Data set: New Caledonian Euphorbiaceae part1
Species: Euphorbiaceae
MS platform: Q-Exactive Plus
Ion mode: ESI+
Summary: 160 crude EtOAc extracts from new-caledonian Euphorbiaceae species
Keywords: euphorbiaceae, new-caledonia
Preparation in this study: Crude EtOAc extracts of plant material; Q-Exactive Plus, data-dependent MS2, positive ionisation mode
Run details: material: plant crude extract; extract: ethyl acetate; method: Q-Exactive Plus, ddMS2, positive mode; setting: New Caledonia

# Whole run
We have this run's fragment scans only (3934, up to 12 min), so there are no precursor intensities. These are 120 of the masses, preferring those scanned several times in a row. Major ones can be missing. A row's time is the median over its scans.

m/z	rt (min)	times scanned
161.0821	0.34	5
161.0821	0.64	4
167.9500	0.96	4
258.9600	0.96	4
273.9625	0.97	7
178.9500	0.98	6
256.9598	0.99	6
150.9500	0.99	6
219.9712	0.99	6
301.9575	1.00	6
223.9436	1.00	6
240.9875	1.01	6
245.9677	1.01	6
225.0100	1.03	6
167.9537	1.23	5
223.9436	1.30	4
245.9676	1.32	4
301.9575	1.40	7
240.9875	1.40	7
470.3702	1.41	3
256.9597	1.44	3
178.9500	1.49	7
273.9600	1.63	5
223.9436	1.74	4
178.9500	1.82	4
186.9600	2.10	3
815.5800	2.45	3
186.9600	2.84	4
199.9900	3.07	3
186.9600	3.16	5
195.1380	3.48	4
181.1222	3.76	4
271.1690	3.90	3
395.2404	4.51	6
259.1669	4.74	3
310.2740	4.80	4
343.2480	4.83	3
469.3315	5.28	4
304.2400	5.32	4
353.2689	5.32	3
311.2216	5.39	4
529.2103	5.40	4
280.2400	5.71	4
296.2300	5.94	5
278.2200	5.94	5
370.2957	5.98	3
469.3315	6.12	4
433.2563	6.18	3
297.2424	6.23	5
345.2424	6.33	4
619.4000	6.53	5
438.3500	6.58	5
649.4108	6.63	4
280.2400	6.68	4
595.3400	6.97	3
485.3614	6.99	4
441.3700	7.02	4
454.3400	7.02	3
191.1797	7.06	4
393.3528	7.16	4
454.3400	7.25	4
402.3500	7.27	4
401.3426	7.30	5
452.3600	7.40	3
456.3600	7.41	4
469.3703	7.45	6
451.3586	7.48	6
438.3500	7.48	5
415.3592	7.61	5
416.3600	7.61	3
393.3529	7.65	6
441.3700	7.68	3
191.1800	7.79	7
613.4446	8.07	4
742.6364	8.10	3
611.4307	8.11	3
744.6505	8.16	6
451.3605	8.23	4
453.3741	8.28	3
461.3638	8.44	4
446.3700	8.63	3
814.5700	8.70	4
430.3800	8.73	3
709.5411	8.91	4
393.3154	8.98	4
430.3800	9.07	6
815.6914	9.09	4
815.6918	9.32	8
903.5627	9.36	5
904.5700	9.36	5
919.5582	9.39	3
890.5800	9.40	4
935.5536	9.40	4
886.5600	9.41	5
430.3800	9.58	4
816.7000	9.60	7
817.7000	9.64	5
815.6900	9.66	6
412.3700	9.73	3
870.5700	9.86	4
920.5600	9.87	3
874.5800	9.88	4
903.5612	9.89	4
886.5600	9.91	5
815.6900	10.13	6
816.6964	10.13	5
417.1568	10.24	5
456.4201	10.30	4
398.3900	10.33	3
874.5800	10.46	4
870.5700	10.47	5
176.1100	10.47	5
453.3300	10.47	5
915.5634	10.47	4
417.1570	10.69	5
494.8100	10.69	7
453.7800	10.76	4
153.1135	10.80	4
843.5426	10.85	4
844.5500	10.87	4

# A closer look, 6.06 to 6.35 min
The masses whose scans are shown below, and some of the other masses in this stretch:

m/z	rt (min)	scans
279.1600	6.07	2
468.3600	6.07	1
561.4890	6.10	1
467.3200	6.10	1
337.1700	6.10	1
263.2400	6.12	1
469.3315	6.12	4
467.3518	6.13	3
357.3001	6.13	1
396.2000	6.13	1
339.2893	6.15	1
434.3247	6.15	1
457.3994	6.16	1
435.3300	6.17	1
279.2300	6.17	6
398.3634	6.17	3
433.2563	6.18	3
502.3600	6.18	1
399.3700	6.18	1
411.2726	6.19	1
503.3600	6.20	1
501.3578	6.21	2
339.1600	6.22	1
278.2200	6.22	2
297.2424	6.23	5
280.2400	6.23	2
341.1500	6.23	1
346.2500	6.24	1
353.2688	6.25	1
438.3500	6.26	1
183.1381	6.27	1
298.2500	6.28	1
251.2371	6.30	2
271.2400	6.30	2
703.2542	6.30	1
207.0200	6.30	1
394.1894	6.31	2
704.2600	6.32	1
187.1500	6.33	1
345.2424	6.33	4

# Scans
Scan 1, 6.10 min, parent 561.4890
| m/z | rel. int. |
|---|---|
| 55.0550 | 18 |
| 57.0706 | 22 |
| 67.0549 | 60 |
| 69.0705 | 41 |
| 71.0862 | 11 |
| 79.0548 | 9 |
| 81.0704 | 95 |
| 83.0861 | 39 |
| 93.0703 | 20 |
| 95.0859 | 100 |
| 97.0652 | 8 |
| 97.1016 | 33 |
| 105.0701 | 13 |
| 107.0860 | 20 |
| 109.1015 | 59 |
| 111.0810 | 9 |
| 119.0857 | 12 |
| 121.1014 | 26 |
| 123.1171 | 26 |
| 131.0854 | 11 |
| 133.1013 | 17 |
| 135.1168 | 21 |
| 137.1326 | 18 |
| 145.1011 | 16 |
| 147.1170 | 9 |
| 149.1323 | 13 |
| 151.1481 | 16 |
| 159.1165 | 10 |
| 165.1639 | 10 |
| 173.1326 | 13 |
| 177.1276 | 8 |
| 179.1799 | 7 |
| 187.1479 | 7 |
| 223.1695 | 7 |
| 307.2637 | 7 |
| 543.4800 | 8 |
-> C18H32O2, [2M+H]+: FA 18:2 or an isomer (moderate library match). (fatty acid).
Annotated peaks:
- m/z 79.0548 C6H7+
- m/z 81.0704 C6H9+
- m/z 83.0861 C6H11+
- m/z 93.0703 C7H9+
- m/z 95.0859 C7H11+
- m/z 97.0652 C6H9O+
- m/z 97.1016 C7H13+
- m/z 105.0701 C8H9+
- m/z 107.0860 C8H11+
- m/z 109.1015 C8H13+
- m/z 111.0810 C7H11O+
- m/z 119.0857 C9H11+
- m/z 131.0854 C10H11+
- m/z 137.1326 C10H17+
- m/z 149.1323 C11H17+
- m/z 151.1481 C11H19+
- m/z 165.1639 C12H21+
- m/z 173.1326 C13H17+
- m/z 187.1479 C14H19+
- m/z 307.2637 C20H35O2+

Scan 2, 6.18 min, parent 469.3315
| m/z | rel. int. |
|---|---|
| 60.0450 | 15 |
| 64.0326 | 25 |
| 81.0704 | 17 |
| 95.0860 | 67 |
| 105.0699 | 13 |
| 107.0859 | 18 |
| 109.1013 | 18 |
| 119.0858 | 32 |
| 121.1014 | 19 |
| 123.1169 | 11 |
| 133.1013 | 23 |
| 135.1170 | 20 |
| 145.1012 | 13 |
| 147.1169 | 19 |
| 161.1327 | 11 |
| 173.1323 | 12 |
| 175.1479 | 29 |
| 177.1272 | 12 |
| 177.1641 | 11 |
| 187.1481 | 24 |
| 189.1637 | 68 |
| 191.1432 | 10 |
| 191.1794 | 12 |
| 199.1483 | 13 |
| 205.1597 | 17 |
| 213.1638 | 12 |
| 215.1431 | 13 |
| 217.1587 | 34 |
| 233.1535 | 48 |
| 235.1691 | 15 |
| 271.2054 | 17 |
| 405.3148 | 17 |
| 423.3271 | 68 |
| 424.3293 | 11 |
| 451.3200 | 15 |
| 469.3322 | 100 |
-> By mass alone: 173.1323 C13H17+, 161.1327 C12H17+, 119.0858 C9H11+, 109.1013 C8H13+, 107.0859 C8H11+, 105.0699 C8H9+, 95.0860 C7H11+, 81.0704 C6H9+, 60.0450 C2H6NO+. No confident formula. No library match.

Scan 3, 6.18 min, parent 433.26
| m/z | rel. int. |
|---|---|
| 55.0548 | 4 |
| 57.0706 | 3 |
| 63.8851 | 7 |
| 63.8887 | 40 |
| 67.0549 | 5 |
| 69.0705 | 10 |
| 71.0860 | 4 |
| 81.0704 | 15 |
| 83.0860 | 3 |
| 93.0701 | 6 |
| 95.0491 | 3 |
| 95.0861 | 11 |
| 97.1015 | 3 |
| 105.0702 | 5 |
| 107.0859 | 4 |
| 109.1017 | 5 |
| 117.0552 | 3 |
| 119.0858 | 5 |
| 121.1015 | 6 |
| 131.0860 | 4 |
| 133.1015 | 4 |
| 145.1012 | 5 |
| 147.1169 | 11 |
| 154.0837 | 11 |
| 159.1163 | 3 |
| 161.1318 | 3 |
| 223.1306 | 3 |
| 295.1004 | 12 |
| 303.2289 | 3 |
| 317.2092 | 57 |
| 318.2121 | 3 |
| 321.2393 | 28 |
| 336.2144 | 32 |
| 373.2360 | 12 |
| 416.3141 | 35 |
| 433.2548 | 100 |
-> By mass alone: 131.0860 C10H11+, 119.0858 C9H11+, 117.0552 C5H9O3+, 109.1017 C8H13+, 107.0859 C8H11+, 105.0702 C8H9+, 97.1015 C7H13+, 95.0861 C7H11+, 93.0701 C7H9+, 83.0860 C6H11+, 81.0704 C6H9+, 71.0860 C5H11+, 69.0705 C5H9+, 67.0549 C5H7+, 57.0706 C4H9+, 55.0548 C4H7+. No confident formula. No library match.

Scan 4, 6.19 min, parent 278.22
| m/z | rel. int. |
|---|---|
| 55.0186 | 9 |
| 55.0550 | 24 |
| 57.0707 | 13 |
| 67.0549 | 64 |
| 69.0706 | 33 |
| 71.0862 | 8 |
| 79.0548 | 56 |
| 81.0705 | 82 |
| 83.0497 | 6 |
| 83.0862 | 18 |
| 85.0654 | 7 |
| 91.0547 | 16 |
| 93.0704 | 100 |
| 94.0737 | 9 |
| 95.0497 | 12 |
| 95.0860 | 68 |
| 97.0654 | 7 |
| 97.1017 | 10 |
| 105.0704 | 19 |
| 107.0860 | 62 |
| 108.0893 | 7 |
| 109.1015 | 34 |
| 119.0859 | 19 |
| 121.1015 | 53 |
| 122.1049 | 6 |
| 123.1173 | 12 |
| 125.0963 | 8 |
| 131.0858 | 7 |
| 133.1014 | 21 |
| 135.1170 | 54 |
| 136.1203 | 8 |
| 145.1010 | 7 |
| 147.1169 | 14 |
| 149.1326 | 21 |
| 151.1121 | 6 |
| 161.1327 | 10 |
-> The ion is C18H29O2+. Class: Fatty Acyls. What was isolated is the M+1 isotope of that ion.

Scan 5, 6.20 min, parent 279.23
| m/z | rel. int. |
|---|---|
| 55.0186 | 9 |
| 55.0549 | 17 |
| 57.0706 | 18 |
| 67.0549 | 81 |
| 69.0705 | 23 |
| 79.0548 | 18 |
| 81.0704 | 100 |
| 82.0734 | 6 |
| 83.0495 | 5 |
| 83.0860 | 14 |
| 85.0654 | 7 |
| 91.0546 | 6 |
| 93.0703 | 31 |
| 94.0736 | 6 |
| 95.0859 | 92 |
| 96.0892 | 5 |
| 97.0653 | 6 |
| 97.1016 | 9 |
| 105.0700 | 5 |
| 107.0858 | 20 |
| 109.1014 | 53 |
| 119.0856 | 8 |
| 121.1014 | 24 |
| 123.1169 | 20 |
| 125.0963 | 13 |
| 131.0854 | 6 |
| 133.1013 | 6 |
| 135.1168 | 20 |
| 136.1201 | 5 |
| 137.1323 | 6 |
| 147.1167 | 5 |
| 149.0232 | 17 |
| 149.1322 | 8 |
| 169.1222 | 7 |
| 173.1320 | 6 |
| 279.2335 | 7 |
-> By mass alone: 149.1322 C11H17+, 137.1323 C10H17+, 119.0856 C9H11+, 105.0700 C8H9+, 97.1016 C7H13+, 85.0654 C5H9O+, 83.0860 C6H11+, 79.0548 C6H7+, 69.0705 C5H9+, 67.0549 C5H7+, 57.0706 C4H9+, 55.0549 C4H7+, 55.0186 C3H3O+. No confident formula. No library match.

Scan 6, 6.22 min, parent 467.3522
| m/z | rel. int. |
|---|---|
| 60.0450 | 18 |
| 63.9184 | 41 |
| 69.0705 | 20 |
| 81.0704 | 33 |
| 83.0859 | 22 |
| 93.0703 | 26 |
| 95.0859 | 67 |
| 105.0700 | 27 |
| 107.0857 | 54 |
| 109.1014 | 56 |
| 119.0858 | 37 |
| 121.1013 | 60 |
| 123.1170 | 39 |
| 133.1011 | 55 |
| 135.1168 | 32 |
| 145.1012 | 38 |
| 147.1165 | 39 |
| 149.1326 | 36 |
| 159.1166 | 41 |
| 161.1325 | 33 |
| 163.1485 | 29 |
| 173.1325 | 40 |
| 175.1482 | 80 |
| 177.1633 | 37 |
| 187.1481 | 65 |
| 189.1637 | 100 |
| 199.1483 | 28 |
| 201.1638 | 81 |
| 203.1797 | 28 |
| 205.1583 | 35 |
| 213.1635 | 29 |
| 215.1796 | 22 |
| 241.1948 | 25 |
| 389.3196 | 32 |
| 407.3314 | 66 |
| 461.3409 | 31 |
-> By mass alone: 173.1325 C13H17+, 163.1485 C12H19+, 161.1325 C12H17+, 149.1326 C11H17+, 119.0858 C9H11+, 109.1014 C8H13+, 107.0857 C8H11+, 105.0700 C8H9+, 95.0859 C7H11+, 93.0703 C7H9+, 83.0859 C6H11+, 81.0704 C6H9+, 69.0705 C5H9+, 60.0450 C2H6NO+. No confident formula. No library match.

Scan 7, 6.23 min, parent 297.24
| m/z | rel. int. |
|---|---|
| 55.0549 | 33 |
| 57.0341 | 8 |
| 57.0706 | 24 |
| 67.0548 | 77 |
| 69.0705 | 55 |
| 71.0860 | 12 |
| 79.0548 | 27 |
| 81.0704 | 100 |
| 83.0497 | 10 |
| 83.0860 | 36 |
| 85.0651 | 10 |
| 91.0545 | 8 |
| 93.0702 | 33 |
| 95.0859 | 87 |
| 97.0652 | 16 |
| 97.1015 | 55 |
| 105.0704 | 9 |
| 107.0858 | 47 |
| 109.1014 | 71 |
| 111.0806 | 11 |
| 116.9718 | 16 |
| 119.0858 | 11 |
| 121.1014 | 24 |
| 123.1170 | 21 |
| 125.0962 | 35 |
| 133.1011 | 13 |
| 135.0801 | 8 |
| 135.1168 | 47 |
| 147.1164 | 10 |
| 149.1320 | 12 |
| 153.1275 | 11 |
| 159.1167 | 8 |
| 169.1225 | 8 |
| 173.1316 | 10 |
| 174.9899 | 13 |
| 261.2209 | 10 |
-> By mass alone: 97.1015 C7H13+, 97.0652 C6H9O+, 95.0859 C7H11+, 93.0702 C7H9+, 91.0545 C7H7+, 85.0651 C5H9O+, 83.0860 C6H11+, 83.0497 C5H7O+, 81.0704 C6H9+, 79.0548 C6H7+, 71.0860 C5H11+, 69.0705 C5H9+, 67.0548 C5H7+, 57.0706 C4H9+, 57.0341 C3H5O+, 55.0549 C4H7+. No confident formula. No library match.

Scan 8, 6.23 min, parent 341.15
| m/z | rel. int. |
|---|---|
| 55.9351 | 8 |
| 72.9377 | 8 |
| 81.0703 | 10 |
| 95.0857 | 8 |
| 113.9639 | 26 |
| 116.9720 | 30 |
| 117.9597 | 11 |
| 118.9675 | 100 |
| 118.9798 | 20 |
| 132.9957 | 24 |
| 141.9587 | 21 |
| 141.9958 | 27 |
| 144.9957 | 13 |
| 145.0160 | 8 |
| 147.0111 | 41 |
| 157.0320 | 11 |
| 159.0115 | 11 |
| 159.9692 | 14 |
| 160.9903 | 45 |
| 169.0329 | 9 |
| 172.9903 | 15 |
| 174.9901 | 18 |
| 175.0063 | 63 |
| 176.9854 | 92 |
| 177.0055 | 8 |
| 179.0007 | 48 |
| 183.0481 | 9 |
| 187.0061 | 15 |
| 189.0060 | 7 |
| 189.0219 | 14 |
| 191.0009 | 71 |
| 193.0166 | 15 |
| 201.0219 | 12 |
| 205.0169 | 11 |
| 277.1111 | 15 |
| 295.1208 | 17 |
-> By mass alone: 95.0857 C7H11+, 81.0703 C6H9+. No confident formula. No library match.

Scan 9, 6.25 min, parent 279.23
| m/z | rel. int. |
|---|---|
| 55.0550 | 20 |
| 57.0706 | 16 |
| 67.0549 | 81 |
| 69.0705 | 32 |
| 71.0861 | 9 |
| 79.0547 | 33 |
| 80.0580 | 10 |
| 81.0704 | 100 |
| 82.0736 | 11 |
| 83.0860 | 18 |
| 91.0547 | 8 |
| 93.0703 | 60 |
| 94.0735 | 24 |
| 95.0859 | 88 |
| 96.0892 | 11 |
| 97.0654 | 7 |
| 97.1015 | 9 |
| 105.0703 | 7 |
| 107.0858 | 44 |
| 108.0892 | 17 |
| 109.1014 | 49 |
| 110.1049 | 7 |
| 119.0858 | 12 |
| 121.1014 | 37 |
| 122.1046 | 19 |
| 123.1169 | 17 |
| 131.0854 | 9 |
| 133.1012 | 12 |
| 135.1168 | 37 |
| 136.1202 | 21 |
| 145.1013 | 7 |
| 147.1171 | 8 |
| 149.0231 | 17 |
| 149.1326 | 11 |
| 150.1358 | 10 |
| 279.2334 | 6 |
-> By mass alone: 149.1326 C11H17+, 97.1015 C7H13+, 83.0860 C6H11+, 79.0547 C6H7+, 71.0861 C5H11+, 69.0705 C5H9+, 67.0549 C5H7+, 57.0706 C4H9+, 55.0550 C4H7+. No confident formula. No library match.

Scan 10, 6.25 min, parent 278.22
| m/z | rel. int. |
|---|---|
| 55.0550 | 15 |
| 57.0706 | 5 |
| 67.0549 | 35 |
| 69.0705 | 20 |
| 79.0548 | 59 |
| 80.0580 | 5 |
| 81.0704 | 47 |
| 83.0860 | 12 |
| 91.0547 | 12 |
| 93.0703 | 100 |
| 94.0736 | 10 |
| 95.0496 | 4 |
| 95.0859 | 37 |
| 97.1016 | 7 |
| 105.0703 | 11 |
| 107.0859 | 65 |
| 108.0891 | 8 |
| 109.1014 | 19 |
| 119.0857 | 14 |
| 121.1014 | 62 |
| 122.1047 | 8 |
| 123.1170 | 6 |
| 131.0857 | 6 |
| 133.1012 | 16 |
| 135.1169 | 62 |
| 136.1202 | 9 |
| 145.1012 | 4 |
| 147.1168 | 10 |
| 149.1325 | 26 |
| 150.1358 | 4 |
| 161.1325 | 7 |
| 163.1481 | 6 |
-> The ion is C18H29O2+. Class: Fatty Acyls. What was isolated is the M+1 isotope of that ion.

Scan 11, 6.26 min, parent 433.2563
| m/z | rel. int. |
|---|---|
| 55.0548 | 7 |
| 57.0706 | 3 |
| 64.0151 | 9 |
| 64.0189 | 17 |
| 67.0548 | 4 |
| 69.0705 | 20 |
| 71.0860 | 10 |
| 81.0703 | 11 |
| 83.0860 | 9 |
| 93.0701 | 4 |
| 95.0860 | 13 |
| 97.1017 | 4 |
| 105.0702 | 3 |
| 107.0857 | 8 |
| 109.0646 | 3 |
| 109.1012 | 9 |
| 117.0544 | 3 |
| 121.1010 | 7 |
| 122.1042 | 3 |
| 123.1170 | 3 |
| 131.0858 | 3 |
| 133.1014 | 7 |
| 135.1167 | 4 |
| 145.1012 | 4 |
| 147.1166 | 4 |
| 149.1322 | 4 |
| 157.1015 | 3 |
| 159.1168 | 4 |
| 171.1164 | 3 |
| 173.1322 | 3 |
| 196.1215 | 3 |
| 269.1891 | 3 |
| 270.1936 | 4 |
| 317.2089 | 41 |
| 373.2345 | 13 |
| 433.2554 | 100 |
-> By mass alone: 173.1322 C13H17+, 171.1164 C13H15+, 157.1015 C12H13+, 149.1322 C11H17+, 131.0858 C10H11+, 117.0544 C5H9O3+, 109.1012 C8H13+, 107.0857 C8H11+, 105.0702 C8H9+, 97.1017 C7H13+, 95.0860 C7H11+, 93.0701 C7H9+, 83.0860 C6H11+, 81.0703 C6H9+, 71.0860 C5H11+, 69.0705 C5H9+, 67.0548 C5H7+, 64.0189 C4H2N+, 57.0706 C4H9+, 55.0548 C4H7+. No confident formula. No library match.

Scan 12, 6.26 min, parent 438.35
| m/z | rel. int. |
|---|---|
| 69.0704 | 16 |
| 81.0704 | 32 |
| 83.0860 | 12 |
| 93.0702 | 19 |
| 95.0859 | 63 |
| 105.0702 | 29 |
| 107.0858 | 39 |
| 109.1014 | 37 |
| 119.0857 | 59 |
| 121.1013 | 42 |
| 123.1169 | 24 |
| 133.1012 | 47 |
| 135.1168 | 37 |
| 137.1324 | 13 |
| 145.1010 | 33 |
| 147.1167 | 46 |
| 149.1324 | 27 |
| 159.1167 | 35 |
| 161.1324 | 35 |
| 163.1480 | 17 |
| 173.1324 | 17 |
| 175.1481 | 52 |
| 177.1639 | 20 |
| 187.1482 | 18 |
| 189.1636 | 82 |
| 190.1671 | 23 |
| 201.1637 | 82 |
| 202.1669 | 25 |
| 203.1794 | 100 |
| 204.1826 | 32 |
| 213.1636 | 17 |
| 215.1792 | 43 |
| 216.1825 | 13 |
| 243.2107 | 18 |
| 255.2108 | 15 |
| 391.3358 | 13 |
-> By mass alone: 173.1324 C13H17+, 163.1480 C12H19+, 161.1324 C12H17+, 149.1324 C11H17+, 137.1324 C10H17+, 119.0857 C9H11+, 109.1014 C8H13+, 107.0858 C8H11+, 105.0702 C8H9+, 95.0859 C7H11+, 93.0702 C7H9+, 83.0860 C6H11+, 81.0704 C6H9+, 69.0704 C5H9+. No confident formula. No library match.

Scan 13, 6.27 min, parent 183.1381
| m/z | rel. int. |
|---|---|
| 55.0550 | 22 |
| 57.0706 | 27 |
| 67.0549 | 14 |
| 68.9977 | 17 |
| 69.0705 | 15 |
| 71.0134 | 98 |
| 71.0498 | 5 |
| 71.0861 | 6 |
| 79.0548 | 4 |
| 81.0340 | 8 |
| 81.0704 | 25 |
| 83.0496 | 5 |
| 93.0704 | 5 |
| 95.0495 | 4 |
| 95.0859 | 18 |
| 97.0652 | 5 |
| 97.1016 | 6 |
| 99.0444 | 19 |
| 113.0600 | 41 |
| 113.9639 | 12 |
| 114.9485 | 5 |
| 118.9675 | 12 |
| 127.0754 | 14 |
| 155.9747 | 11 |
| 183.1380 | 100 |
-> By mass alone: 113.0600 C6H9O2+, 99.0444 C5H7O2+, 97.1016 C7H13+, 95.0859 C7H11+, 93.0704 C7H9+, 81.0704 C6H9+, 81.0340 C5H5O+, 71.0861 C5H11+, 71.0498 C4H7O+, 71.0134 C3H3O2+, 69.0705 C5H9+, 67.0549 C5H7+, 57.0706 C4H9+, 55.0550 C4H7+. No confident formula. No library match.

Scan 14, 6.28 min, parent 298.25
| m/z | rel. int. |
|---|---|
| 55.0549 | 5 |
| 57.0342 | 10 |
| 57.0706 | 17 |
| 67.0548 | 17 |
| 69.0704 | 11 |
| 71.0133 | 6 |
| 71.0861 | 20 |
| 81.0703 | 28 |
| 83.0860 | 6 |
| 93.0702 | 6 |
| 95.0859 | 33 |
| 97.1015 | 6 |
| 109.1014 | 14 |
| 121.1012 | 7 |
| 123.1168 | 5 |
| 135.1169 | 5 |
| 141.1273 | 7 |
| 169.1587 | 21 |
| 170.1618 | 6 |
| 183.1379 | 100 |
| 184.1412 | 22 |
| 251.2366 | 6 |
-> By mass alone: 109.1014 C8H13+, 97.1015 C7H13+, 95.0859 C7H11+, 93.0702 C7H9+, 83.0860 C6H11+, 81.0703 C6H9+, 71.0861 C5H11+, 71.0133 C3H3O2+, 69.0704 C5H9+, 67.0548 C5H7+, 57.0706 C4H9+, 57.0342 C3H5O+, 55.0549 C4H7+. No confident formula. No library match.

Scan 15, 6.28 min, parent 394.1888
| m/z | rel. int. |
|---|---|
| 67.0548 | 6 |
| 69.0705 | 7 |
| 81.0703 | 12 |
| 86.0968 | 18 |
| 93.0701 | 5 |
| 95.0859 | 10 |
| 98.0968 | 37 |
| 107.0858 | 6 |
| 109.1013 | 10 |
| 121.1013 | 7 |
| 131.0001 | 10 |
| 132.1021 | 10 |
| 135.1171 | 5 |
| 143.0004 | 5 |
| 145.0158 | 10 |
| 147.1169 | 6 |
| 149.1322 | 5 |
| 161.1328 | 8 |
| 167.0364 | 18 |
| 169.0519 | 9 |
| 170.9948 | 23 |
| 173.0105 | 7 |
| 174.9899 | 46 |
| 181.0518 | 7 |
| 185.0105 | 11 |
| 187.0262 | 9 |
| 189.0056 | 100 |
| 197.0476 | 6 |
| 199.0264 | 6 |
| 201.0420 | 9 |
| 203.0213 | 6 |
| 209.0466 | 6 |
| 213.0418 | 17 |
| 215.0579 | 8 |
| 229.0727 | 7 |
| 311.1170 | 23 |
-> Reads as metal adduct ion.

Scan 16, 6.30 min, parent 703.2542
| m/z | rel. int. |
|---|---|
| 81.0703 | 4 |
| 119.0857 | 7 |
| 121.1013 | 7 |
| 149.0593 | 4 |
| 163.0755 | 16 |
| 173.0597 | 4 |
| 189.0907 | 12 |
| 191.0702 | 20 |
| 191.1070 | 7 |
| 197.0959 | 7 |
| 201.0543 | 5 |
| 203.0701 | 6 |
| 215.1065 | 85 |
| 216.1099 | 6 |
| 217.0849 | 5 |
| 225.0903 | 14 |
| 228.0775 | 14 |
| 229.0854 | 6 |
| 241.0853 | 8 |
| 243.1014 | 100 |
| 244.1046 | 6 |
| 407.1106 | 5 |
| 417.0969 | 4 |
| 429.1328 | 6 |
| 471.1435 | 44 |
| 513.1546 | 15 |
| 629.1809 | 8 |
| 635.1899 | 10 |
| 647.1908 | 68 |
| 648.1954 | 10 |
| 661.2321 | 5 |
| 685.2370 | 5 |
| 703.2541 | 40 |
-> By mass alone: 119.0857 C9H11+. No confident formula. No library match.

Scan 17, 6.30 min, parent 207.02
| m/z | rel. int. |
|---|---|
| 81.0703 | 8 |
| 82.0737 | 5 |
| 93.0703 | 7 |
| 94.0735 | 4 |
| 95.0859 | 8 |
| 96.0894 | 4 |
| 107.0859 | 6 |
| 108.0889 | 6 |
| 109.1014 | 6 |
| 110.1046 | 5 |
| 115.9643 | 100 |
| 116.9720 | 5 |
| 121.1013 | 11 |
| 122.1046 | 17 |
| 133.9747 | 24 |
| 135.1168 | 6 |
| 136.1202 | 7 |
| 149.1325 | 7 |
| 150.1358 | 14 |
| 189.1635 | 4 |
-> No confident formula. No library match.

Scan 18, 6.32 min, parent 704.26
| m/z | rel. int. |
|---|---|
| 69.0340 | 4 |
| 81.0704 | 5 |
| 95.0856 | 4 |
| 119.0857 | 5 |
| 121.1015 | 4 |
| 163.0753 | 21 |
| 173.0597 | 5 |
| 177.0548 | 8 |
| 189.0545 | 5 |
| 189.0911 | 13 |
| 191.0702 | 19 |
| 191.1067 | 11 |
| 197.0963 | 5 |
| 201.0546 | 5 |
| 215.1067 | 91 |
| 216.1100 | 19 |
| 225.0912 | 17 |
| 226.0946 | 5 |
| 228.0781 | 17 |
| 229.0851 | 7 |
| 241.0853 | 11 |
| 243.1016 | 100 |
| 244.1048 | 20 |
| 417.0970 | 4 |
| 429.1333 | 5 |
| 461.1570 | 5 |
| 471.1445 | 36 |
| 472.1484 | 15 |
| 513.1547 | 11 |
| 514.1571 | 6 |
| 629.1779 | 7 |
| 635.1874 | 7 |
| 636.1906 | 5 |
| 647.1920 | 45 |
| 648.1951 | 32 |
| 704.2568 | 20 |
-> By mass alone: 81.0704 C6H9+. No confident formula. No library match.

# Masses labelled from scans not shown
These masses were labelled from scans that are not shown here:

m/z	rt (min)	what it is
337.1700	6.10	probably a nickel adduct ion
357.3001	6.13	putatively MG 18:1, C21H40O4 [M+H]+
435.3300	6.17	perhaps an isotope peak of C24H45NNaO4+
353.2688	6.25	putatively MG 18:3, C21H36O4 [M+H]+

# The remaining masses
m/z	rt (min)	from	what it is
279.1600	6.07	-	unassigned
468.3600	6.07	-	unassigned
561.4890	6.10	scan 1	tentatively FA 18:2 or an isomer, C18H32O2 [2M+H]+
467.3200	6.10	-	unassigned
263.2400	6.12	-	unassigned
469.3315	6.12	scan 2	unassigned
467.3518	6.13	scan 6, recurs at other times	unassigned (perhaps background, or a peak's tail)
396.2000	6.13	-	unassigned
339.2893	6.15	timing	probably [M+H-H2O]+ of the molecule that gives 357.3001 (putatively MG 18:1)
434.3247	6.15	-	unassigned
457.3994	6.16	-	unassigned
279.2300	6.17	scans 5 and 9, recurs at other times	unassigned (perhaps background, or a peak's tail)
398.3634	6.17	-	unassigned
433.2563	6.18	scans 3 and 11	unassigned
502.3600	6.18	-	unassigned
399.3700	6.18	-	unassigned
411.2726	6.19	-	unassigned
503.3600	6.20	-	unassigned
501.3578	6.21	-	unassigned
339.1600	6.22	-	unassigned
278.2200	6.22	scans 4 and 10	perhaps an isotope peak of C18H29O2+
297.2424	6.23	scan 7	unassigned
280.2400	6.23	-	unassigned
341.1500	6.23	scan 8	unassigned
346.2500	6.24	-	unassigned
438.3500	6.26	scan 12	unassigned
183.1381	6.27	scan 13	unassigned
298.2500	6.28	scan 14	unassigned
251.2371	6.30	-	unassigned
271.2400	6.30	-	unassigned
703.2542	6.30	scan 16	unassigned
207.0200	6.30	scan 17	unassigned
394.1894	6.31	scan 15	probably a metal adduct ion
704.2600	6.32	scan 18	unassigned
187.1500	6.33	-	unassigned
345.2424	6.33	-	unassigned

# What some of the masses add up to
- At 6.13 min, 2 masses probably come from one molecule, putatively MG 18:1 (C21H40O4): 357.3001 [M+H]+ and 339.2893 [M+H-H2O]+.